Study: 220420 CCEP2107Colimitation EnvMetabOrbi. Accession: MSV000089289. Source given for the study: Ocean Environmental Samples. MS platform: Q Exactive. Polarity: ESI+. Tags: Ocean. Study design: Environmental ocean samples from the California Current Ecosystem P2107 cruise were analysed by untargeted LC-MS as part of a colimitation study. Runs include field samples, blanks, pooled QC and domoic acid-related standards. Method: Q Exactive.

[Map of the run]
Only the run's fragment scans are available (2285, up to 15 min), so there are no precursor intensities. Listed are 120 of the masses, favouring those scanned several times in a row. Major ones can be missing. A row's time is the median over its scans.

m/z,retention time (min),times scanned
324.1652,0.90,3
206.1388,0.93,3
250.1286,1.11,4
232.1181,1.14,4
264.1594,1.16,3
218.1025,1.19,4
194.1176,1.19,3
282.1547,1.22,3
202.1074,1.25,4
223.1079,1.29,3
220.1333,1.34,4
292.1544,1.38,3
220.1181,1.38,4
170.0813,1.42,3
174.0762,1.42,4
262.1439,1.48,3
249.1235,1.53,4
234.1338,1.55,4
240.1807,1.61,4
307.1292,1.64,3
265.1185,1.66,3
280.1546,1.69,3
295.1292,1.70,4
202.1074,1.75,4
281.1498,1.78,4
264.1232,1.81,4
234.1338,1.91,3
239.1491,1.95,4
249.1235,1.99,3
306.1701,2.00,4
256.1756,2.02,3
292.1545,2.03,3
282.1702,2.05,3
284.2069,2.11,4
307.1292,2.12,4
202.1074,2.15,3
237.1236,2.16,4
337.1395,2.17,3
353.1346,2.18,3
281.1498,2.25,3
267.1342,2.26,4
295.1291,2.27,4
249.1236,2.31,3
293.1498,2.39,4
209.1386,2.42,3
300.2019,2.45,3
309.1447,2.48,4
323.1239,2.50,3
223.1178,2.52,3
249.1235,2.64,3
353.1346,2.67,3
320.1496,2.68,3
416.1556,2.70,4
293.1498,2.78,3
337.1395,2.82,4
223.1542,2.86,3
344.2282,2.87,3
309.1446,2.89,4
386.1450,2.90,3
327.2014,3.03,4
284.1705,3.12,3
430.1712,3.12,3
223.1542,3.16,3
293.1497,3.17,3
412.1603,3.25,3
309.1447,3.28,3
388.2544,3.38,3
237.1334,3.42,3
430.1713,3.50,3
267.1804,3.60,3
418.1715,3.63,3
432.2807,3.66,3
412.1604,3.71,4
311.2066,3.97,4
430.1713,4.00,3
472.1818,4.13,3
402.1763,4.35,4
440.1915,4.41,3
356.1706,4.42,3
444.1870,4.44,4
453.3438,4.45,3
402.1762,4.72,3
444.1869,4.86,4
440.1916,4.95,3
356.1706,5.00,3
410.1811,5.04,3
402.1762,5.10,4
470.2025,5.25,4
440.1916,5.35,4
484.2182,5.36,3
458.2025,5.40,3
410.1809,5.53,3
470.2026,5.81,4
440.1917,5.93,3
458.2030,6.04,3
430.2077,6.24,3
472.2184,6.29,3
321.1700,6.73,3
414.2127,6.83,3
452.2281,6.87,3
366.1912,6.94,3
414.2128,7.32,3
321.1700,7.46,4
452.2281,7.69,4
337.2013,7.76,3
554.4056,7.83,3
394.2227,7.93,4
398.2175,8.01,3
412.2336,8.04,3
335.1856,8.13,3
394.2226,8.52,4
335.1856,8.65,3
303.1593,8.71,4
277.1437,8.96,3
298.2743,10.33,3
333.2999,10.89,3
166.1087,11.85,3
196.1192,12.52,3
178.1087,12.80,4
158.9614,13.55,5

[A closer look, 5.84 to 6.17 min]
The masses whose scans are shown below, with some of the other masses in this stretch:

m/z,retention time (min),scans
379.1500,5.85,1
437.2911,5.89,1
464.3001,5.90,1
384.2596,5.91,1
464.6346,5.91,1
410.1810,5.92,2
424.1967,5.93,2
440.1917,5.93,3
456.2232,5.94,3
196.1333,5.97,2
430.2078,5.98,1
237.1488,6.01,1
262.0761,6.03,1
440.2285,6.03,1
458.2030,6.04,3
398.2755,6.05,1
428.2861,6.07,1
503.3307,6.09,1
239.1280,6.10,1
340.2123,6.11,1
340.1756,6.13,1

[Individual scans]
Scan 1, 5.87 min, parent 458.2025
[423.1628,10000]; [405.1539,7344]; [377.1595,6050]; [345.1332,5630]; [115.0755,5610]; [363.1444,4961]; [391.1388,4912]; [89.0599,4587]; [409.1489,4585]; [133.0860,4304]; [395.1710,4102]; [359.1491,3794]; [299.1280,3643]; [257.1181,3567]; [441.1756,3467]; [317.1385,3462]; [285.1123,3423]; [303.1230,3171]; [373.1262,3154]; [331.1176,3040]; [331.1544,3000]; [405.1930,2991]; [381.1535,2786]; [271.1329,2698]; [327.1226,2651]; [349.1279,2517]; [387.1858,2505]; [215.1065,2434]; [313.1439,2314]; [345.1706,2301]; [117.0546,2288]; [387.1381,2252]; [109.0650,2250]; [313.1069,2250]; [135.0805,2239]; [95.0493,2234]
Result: Likely formula C21H28O10 ([M+NH4]+, ion C21H32NO10+). (p = 0.96).
Fragment ions:
  441.1756 = C21H29O10+ (loss of NH3)
  409.1489 = C20H25O9+
  405.1539 = C21H25O8+ (loss of 2 H2O + NH3)
  395.1710 = C20H27O8+ (loss of CH5NO2)
  391.1388 = C20H23O8+
  377.1595 = C20H25O7+
  363.1444 = C19H23O7+
  359.1491 = C20H23O6+
  349.1279 = C18H21O7+
  345.1706 = C20H25O5+
  345.1332 = C19H21O6+
  331.1544 = C19H23O5+
  331.1176 = C18H19O6+
  327.1226 = C19H19O5+
  317.1385 = C18H21O5+
  313.1439 = C19H21O4+
  313.1069 = C18H17O5+
  299.1280 = C18H19O4+
  215.1065 = C14H15O2+
  135.0805 = C9H11O+
  133.0860 = C6H13O3+
  117.0546 = C5H9O3+
  115.0755 = C6H11O2+
  109.0650 = C7H9O+
  95.0493 = C6H7O+
  89.0599 = C4H9O2+

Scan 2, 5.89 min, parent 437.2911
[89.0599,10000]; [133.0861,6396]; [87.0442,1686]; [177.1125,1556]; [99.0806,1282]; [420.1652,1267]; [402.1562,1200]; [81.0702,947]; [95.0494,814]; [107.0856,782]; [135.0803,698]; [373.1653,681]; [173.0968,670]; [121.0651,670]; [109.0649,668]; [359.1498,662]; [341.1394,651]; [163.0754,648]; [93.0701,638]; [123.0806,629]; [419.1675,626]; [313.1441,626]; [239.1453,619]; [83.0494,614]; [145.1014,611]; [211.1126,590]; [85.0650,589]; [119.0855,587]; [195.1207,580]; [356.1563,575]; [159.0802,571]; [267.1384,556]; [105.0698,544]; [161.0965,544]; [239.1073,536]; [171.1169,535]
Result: By mass alone: 171.1169 C13H15+, 159.0802 C11H11O+, 145.1014 C11H13+, 135.0803 C9H11O+, 133.0861 C6H13O3+, 123.0806 C8H11O+, 121.0651 C8H9O+, 119.0855 C9H11+, 109.0649 C7H9O+, 107.0856 C8H11+, 105.0698 C8H9+, 99.0806 C6H11O+, 95.0494 C6H7O+, 93.0701 C7H9+, 89.0599 C4H9O2+, 87.0442 C4H7O2+, 85.0650 C5H9O+, 83.0494 C5H7O+, 81.0702 C6H9+. Formula candidates: C25H41O6+, score 0.21.

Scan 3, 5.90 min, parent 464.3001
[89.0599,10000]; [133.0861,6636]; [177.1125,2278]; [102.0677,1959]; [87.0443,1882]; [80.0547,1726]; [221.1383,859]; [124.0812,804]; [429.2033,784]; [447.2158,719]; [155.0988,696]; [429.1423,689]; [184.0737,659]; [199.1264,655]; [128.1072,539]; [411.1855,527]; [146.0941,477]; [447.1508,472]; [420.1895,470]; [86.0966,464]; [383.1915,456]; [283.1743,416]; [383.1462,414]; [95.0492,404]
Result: By mass alone: 133.0861 C6H13O3+, 128.1072 C7H14NO+, 89.0599 C4H9O2+, 87.0443 C4H7O2+. Formula candidates: C26H42NO6+, score 0.42.

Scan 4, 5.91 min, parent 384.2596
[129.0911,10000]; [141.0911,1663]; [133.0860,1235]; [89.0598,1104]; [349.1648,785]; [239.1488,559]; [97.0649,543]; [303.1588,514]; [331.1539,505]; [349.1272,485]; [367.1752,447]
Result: Likely formula C17H34O8 ([M+NH4]+, ion C17H38NO8+). (p = 1.00).
Fragment ions:
  239.1488 = C10H23O6+
  141.0911 = C8H13O2+
  133.0860 = C6H13O3+
  129.0911 = C7H13O2+
  97.0649 = C6H9O+
  89.0598 = C4H9O2+

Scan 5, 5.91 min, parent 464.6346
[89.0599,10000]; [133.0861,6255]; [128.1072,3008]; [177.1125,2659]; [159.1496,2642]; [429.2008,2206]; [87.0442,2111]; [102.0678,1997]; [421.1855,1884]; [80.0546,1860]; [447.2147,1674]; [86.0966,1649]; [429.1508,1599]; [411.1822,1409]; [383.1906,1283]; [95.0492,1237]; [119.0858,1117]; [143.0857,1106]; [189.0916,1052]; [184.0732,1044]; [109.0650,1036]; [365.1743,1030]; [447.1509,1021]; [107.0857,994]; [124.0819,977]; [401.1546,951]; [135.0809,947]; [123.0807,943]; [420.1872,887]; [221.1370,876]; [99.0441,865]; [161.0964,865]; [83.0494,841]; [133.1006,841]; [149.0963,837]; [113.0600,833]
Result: By mass alone: 159.1496 C8H19N2O+, 149.0963 C10H13O+, 143.0857 C11H11+, 135.0809 C9H11O+, 133.0861 C6H13O3+, 128.1072 C7H14NO+, 123.0807 C8H11O+, 119.0858 C9H11+, 113.0600 C6H9O2+, 109.0650 C7H9O+, 107.0857 C8H11+, 99.0441 C5H7O2+, 95.0492 C6H7O+, 89.0599 C4H9O2+, 87.0442 C4H7O2+, 86.0966 C5H12N+, 83.0494 C5H7O+.

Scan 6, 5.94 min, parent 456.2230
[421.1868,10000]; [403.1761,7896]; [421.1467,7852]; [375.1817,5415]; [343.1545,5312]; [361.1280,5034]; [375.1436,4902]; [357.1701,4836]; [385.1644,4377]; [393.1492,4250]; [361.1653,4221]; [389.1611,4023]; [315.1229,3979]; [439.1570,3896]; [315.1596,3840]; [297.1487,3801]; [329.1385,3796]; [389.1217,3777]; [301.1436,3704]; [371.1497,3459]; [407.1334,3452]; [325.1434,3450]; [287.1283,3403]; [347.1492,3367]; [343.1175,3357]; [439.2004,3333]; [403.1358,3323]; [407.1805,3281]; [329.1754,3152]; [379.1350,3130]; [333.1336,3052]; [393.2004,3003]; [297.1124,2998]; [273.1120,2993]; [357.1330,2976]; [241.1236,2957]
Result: The ion is C22H34NO9+. (p = 1.00).
Fragment ions:
  421.1868 = C22H29O8+ (loss of H2O + NH3)
  403.1761 = C22H27O7+ (loss of 2 H2O + NH3)
  385.1644 = C22H25O6+
  375.1436 = C20H23O7+
  371.1497 = C21H23O6+
  361.1653 = C20H25O6+
  361.1280 = C19H21O7+
  357.1701 = C21H25O5+
  357.1330 = C20H21O6+
  347.1492 = C19H23O6+
  343.1545 = C20H23O5+
  343.1175 = C19H19O6+
  329.1754 = C20H25O4+
  329.1385 = C19H21O5+
  325.1434 = C20H21O4+
  315.1596 = C19H23O4+
  297.1487 = C19H21O3+

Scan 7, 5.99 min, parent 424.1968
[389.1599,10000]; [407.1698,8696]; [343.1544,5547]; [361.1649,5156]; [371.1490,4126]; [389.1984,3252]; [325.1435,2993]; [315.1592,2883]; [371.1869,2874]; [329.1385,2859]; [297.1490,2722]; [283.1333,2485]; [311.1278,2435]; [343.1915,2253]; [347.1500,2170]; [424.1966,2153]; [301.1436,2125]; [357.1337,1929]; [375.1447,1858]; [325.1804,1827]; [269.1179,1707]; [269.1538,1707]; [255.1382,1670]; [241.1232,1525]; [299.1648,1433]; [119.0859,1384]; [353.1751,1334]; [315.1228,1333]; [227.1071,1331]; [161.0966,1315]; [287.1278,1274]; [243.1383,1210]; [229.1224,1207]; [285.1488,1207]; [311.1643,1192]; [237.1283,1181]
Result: Likely formula C21H26O8 ([M+NH4]+, ion C21H30NO8+). (p = 0.96).
Fragment ions:
  424.1966 = precursor
  407.1698 = C21H27O8+ (loss of NH3)
  389.1599 = C21H25O7+ (loss of H2O + NH3)
  375.1447 = C20H23O7+
  371.1490 = C21H23O6+ (loss of 2 H2O + NH3)
  361.1649 = C20H25O6+ (loss of CH5NO2)
  357.1337 = C20H21O6+
  347.1500 = C19H23O6+ (loss of C2H7NO2)
  343.1544 = C20H23O5+
  329.1385 = C19H21O5+
  325.1435 = C20H21O4+
  315.1592 = C19H23O4+
  315.1228 = C18H19O5+
  311.1643 = C20H23O3+
  311.1278 = C19H19O4+
  301.1436 = C18H21O4+
  299.1648 = C19H23O3+
  297.1490 = C19H21O3+
  287.1278 = C17H19O4+
  285.1488 = C18H21O3+
  283.1333 = C18H19O3+
  269.1538 = C18H21O2+
  255.1382 = C17H19O2+
  243.1383 = C16H19O2+
  241.1232 = C16H17O2+
  229.1224 = C15H17O2+
  227.1071 = C15H15O2+
  161.0966 = C11H13O+
  119.0859 = C9H11+

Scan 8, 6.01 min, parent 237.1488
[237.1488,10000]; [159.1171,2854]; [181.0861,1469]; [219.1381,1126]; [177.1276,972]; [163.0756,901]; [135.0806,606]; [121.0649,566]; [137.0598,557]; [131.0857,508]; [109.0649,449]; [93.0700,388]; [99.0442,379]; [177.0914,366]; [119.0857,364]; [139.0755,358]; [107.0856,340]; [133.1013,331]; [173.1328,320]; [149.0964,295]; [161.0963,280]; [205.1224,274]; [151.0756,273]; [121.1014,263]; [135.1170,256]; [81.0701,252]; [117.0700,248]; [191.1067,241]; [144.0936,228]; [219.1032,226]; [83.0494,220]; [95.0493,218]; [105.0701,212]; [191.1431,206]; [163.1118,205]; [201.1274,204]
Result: Likely formula C14H20O3 ([M+H]+, ion C14H21O3+). (p = 0.90).
Fragment ions:
  237.1488 = precursor
  219.1381 = C14H19O2+ (loss of H2O)
  205.1224 = C13H17O2+ (loss of CH4O)
  201.1274 = C14H17O+ (loss of 2 H2O)
  191.1431 = C13H19O+ (loss of CH2O2)
  191.1067 = C12H15O2+ (loss of C2H6O)
  181.0861 = C10H13O3+ (loss of C4H8)
  177.1276 = C12H17O+ (loss of C2H4O2)
  177.0914 = C11H13O2+ (loss of C3H8O)
  173.1328 = C13H17+ (loss of CH2O2 + H2O)
  163.1118 = C11H15O+ (loss of C3H6O2)
  163.0756 = C10H11O2+ (loss of C4H10O)
  161.0963 = C11H13O+ (loss of C3H8O2)
  159.1171 = C12H15+ (loss of C2H6O3)
  151.0756 = C9H11O2+ (loss of C5H10O)
  149.0964 = C10H13O+ (loss of C4H8O2)
  139.0755 = C8H11O2+ (loss of C6H10O)
  137.0598 = C8H9O2+
  135.1170 = C10H15+
  135.0806 = C9H11O+
  133.1013 = C10H13+
  131.0857 = C10H11+
  121.1014 = C9H13+
  121.0649 = C8H9O+
  119.0857 = C9H11+
  117.0700 = C9H9+
  109.0649 = C7H9O+
  107.0856 = C8H11+
  105.0701 = C8H9+
  99.0442 = C5H7O2+
  95.0493 = C6H7O+
  93.0700 = C7H9+
  83.0494 = C5H7O+
  81.0701 = C6H9+

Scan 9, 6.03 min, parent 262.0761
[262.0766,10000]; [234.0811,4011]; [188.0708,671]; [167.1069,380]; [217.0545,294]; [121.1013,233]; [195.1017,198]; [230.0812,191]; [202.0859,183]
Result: Likely metal adduct ion. (p = 0.50)

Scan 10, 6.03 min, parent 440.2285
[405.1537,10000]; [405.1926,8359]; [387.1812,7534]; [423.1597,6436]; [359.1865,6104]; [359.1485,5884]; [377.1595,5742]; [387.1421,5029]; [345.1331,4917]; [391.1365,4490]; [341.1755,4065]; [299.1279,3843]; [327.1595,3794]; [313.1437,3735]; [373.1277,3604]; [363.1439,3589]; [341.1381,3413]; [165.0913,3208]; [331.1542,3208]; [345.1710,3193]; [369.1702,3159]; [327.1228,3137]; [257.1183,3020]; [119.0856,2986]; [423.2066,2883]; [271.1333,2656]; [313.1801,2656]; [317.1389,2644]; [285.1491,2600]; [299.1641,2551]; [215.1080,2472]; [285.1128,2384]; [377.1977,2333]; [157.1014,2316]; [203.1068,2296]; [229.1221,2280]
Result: Likely formula C22H30O8 ([M+NH4]+, ion C22H34NO8+). (p = 0.93).
Fragment ions:
  387.1812 = C22H27O6+ (loss of 2 H2O + NH3)
  377.1595 = C20H25O7+
  369.1702 = C22H25O5+
  363.1439 = C19H23O7+
  359.1865 = C21H27O5+
  359.1485 = C20H23O6+
  345.1710 = C20H25O5+
  345.1331 = C19H21O6+
  341.1755 = C21H25O4+
  341.1381 = C20H21O5+
  331.1542 = C19H23O5+
  327.1595 = C20H23O4+
  327.1228 = C19H19O5+
  313.1801 = C20H25O3+
  313.1437 = C19H21O4+
  299.1641 = C19H23O3+
  229.1221 = C15H17O2+
  203.1068 = C13H15O2+
  165.0913 = C10H13O2+
  157.1014 = C12H13+
  119.0856 = C9H11+

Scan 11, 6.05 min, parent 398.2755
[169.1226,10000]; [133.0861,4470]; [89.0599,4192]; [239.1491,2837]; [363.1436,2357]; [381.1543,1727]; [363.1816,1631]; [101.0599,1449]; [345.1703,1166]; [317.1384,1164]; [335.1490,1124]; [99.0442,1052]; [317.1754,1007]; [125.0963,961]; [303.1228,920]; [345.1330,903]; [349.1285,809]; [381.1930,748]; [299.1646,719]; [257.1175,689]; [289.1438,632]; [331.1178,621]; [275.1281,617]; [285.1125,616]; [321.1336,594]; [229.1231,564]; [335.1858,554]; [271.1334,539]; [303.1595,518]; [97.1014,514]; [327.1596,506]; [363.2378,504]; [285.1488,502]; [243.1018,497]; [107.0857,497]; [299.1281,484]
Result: Likely formula C18H36O8 ([M+NH4]+, ion C18H40NO8+). (p = 0.91). Class: Fatty Acyls. This scan alone may not settle the call.
Fragment ions:
  363.2378 = C18H35O7+ (loss of H2O + NH3)
  239.1491 = C10H23O6+
  169.1226 = C10H17O2+
  133.0861 = C6H13O3+
  125.0963 = C8H13O+
  107.0857 = C8H11+
  101.0599 = C5H9O2+
  99.0442 = C5H7O2+
  97.1014 = C7H13+
  89.0599 = C4H9O2+

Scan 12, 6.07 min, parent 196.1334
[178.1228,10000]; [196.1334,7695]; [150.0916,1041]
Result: The ion is C11H18NO2+. (p = 1.00).
Fragment ions:
  196.1334 = precursor
  178.1228 = C11H16NO+ (loss of H2O)
  150.0916 = C9H12NO+ (loss of C2H6O)

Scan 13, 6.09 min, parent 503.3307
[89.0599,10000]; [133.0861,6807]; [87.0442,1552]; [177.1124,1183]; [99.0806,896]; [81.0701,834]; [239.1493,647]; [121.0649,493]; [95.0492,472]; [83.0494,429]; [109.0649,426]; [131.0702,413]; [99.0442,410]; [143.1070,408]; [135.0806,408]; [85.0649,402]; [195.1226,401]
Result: By mass alone: 133.0861 C6H13O3+, 99.0806 C6H11O+, 89.0599 C4H9O2+, 87.0442 C4H7O2+, 81.0701 C6H9+.

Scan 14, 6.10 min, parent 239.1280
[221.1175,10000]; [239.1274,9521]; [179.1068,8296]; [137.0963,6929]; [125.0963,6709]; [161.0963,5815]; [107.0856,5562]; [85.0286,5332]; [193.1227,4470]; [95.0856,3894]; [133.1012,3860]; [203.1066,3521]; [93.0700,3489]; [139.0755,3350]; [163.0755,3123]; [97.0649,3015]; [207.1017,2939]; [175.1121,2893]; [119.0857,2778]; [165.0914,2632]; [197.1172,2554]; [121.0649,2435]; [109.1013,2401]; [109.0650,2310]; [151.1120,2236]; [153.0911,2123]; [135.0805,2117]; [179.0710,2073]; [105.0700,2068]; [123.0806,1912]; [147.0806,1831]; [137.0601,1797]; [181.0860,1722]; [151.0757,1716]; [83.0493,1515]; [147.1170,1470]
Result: Likely formula C13H18O4 ([M+H]+, ion C13H19O4+). (p = 0.96).
Fragment ions:
  239.1274 = precursor
  221.1175 = C13H17O3+ (loss of H2O)
  207.1017 = C12H15O3+ (loss of CH4O)
  203.1066 = C13H15O2+ (loss of 2 H2O)
  197.1172 = C11H17O3+ (loss of C2H2O)
  193.1227 = C12H17O2+ (loss of CH2O2)
  181.0860 = C10H13O3+ (loss of C3H6O)
  179.1068 = C11H15O2+ (loss of C2H4O2)
  179.0710 = C10H11O3+ (loss of C3H8O)
  175.1121 = C12H15O+ (loss of CH2O2 + H2O)
  165.0914 = C10H13O2+ (loss of C3H6O2)
  163.0755 = C10H11O2+ (loss of C3H8O2)
  161.0963 = C11H13O+ (loss of C2H6O3)
  153.0911 = C9H13O2+ (loss of C4H6O2)
  151.1120 = C10H15O+ (loss of C3H4O3)
  151.0757 = C9H11O2+ (loss of C4H8O2)
  147.1170 = C11H15+ (loss of C2H4O4)
  147.0806 = C10H11O+ (loss of C3H8O3)
  139.0755 = C8H11O2+
  137.0963 = C9H13O+
  137.0601 = C8H9O2+
  135.0805 = C9H11O+
  133.1012 = C10H13+
  125.0963 = C8H13O+
  123.0806 = C8H11O+
  121.0649 = C8H9O+
  119.0857 = C9H11+
  109.1013 = C8H13+
  109.0650 = C7H9O+
  107.0856 = C8H11+
  105.0700 = C8H9+
  97.0649 = C6H9O+
  95.0856 = C7H11+
  93.0700 = C7H9+
  85.0286 = C4H5O2+
  83.0493 = C5H7O+

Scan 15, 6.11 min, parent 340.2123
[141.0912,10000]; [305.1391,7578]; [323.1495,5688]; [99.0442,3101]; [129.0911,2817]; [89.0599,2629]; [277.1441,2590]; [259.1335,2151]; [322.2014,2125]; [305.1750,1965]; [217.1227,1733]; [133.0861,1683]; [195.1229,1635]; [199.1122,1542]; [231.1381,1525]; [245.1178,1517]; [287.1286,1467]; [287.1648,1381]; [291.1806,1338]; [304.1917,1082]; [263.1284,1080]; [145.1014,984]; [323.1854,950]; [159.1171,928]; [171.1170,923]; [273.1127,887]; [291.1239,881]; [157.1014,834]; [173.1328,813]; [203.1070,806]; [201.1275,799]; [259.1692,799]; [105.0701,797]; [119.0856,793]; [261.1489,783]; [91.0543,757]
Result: The ion is C18H30NO5+. (p = 0.97).
Fragment ions:
  323.1854 = C18H27O5+ (loss of NH3)
  322.2014 = C18H28NO4+ (loss of H2O)
  305.1750 = C18H25O4+ (loss of H2O + NH3)
  304.1917 = C18H26NO3+ (loss of 2 H2O)
  287.1648 = C18H23O3+ (loss of 2 H2O + NH3)
  277.1441 = C16H21O4+
  263.1284 = C15H19O4+
  261.1489 = C16H21O3+
  259.1692 = C17H23O2+
  259.1335 = C16H19O3+
  245.1178 = C15H17O3+
  231.1381 = C15H19O2+
  195.1229 = C8H19O5+
  173.1328 = C13H17+
  171.1170 = C13H15+
  159.1171 = C12H15+
  157.1014 = C12H13+
  145.1014 = C11H13+
  141.0912 = C8H13O2+
  129.0911 = C7H13O2+
  119.0856 = C9H11+
  105.0701 = C8H9+
  99.0442 = C5H7O2+
  91.0543 = C7H7+

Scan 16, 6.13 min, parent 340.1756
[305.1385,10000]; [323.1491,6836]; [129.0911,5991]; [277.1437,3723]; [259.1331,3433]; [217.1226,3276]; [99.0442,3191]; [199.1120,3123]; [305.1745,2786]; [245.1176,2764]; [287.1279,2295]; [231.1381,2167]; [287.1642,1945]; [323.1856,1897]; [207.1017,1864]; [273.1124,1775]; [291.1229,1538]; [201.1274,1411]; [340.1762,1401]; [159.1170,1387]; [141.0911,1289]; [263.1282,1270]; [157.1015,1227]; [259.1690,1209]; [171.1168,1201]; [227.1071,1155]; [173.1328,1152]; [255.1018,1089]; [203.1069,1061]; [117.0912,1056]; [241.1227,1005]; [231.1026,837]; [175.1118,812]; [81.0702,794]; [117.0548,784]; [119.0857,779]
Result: Likely formula C17H22O6 ([M+NH4]+, ion C17H26NO6+). (p = 0.99).
Fragment ions:
  340.1762 = precursor
  323.1491 = C17H23O6+ (loss of NH3)
  305.1385 = C17H21O5+ (loss of H2O + NH3)
  291.1229 = C16H19O5+
  287.1279 = C17H19O4+ (loss of 2 H2O + NH3)
  277.1437 = C16H21O4+ (loss of CH5NO2)
  273.1124 = C16H17O4+
  263.1282 = C15H19O4+ (loss of C2H7NO2)
  259.1331 = C16H19O3+
  255.1018 = C16H15O3+
  245.1176 = C15H17O3+
  241.1227 = C16H17O2+
  231.1381 = C15H19O2+
  231.1026 = C14H15O3+
  227.1071 = C15H15O2+
  217.1226 = C14H17O2+
  207.1017 = C12H15O3+
  203.1069 = C13H15O2+
  201.1274 = C14H17O+
  199.1120 = C14H15O+
  175.1118 = C12H15O+
  173.1328 = C13H17+
  171.1168 = C13H15+
  159.1170 = C12H15+
  157.1015 = C12H13+
  141.0911 = C8H13O2+
  129.0911 = C7H13O2+
  119.0857 = C9H11+
  117.0912 = C6H13O2+
  117.0548 = C5H9O3+
  99.0442 = C5H7O2+
  81.0702 = C6H9+

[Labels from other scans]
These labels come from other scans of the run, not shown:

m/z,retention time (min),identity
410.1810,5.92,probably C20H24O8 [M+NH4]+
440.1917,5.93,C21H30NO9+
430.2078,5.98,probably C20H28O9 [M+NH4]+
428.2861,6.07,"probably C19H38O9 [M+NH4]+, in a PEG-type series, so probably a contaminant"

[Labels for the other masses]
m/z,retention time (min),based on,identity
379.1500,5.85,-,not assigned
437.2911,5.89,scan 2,not assigned
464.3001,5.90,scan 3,not assigned
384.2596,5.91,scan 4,"probably C17H34O8 [M+NH4]+, in a PEG-type series, so probably a contaminant"
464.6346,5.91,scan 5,not assigned
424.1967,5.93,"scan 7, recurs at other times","probably C21H26O8 [M+NH4]+ (perhaps background, or a peak's tail)"
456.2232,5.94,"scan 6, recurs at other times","C22H34NO9+ (perhaps background, or a peak's tail)"
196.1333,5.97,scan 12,C11H18NO2+
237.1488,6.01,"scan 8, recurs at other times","probably C14H20O3 [M+H]+ (perhaps background, or a peak's tail)"
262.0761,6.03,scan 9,probably a metal adduct ion
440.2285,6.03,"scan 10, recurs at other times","probably C22H30O8 [M+NH4]+ (perhaps background, or a peak's tail)"
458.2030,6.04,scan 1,probably C21H28O10 [M+NH4]+
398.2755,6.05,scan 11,probably C18H36O8 [M+NH4]+
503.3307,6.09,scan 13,not assigned
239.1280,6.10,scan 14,probably C13H18O4 [M+H]+
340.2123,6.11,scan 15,C18H30NO5+
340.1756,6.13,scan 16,probably C17H22O6 [M+NH4]+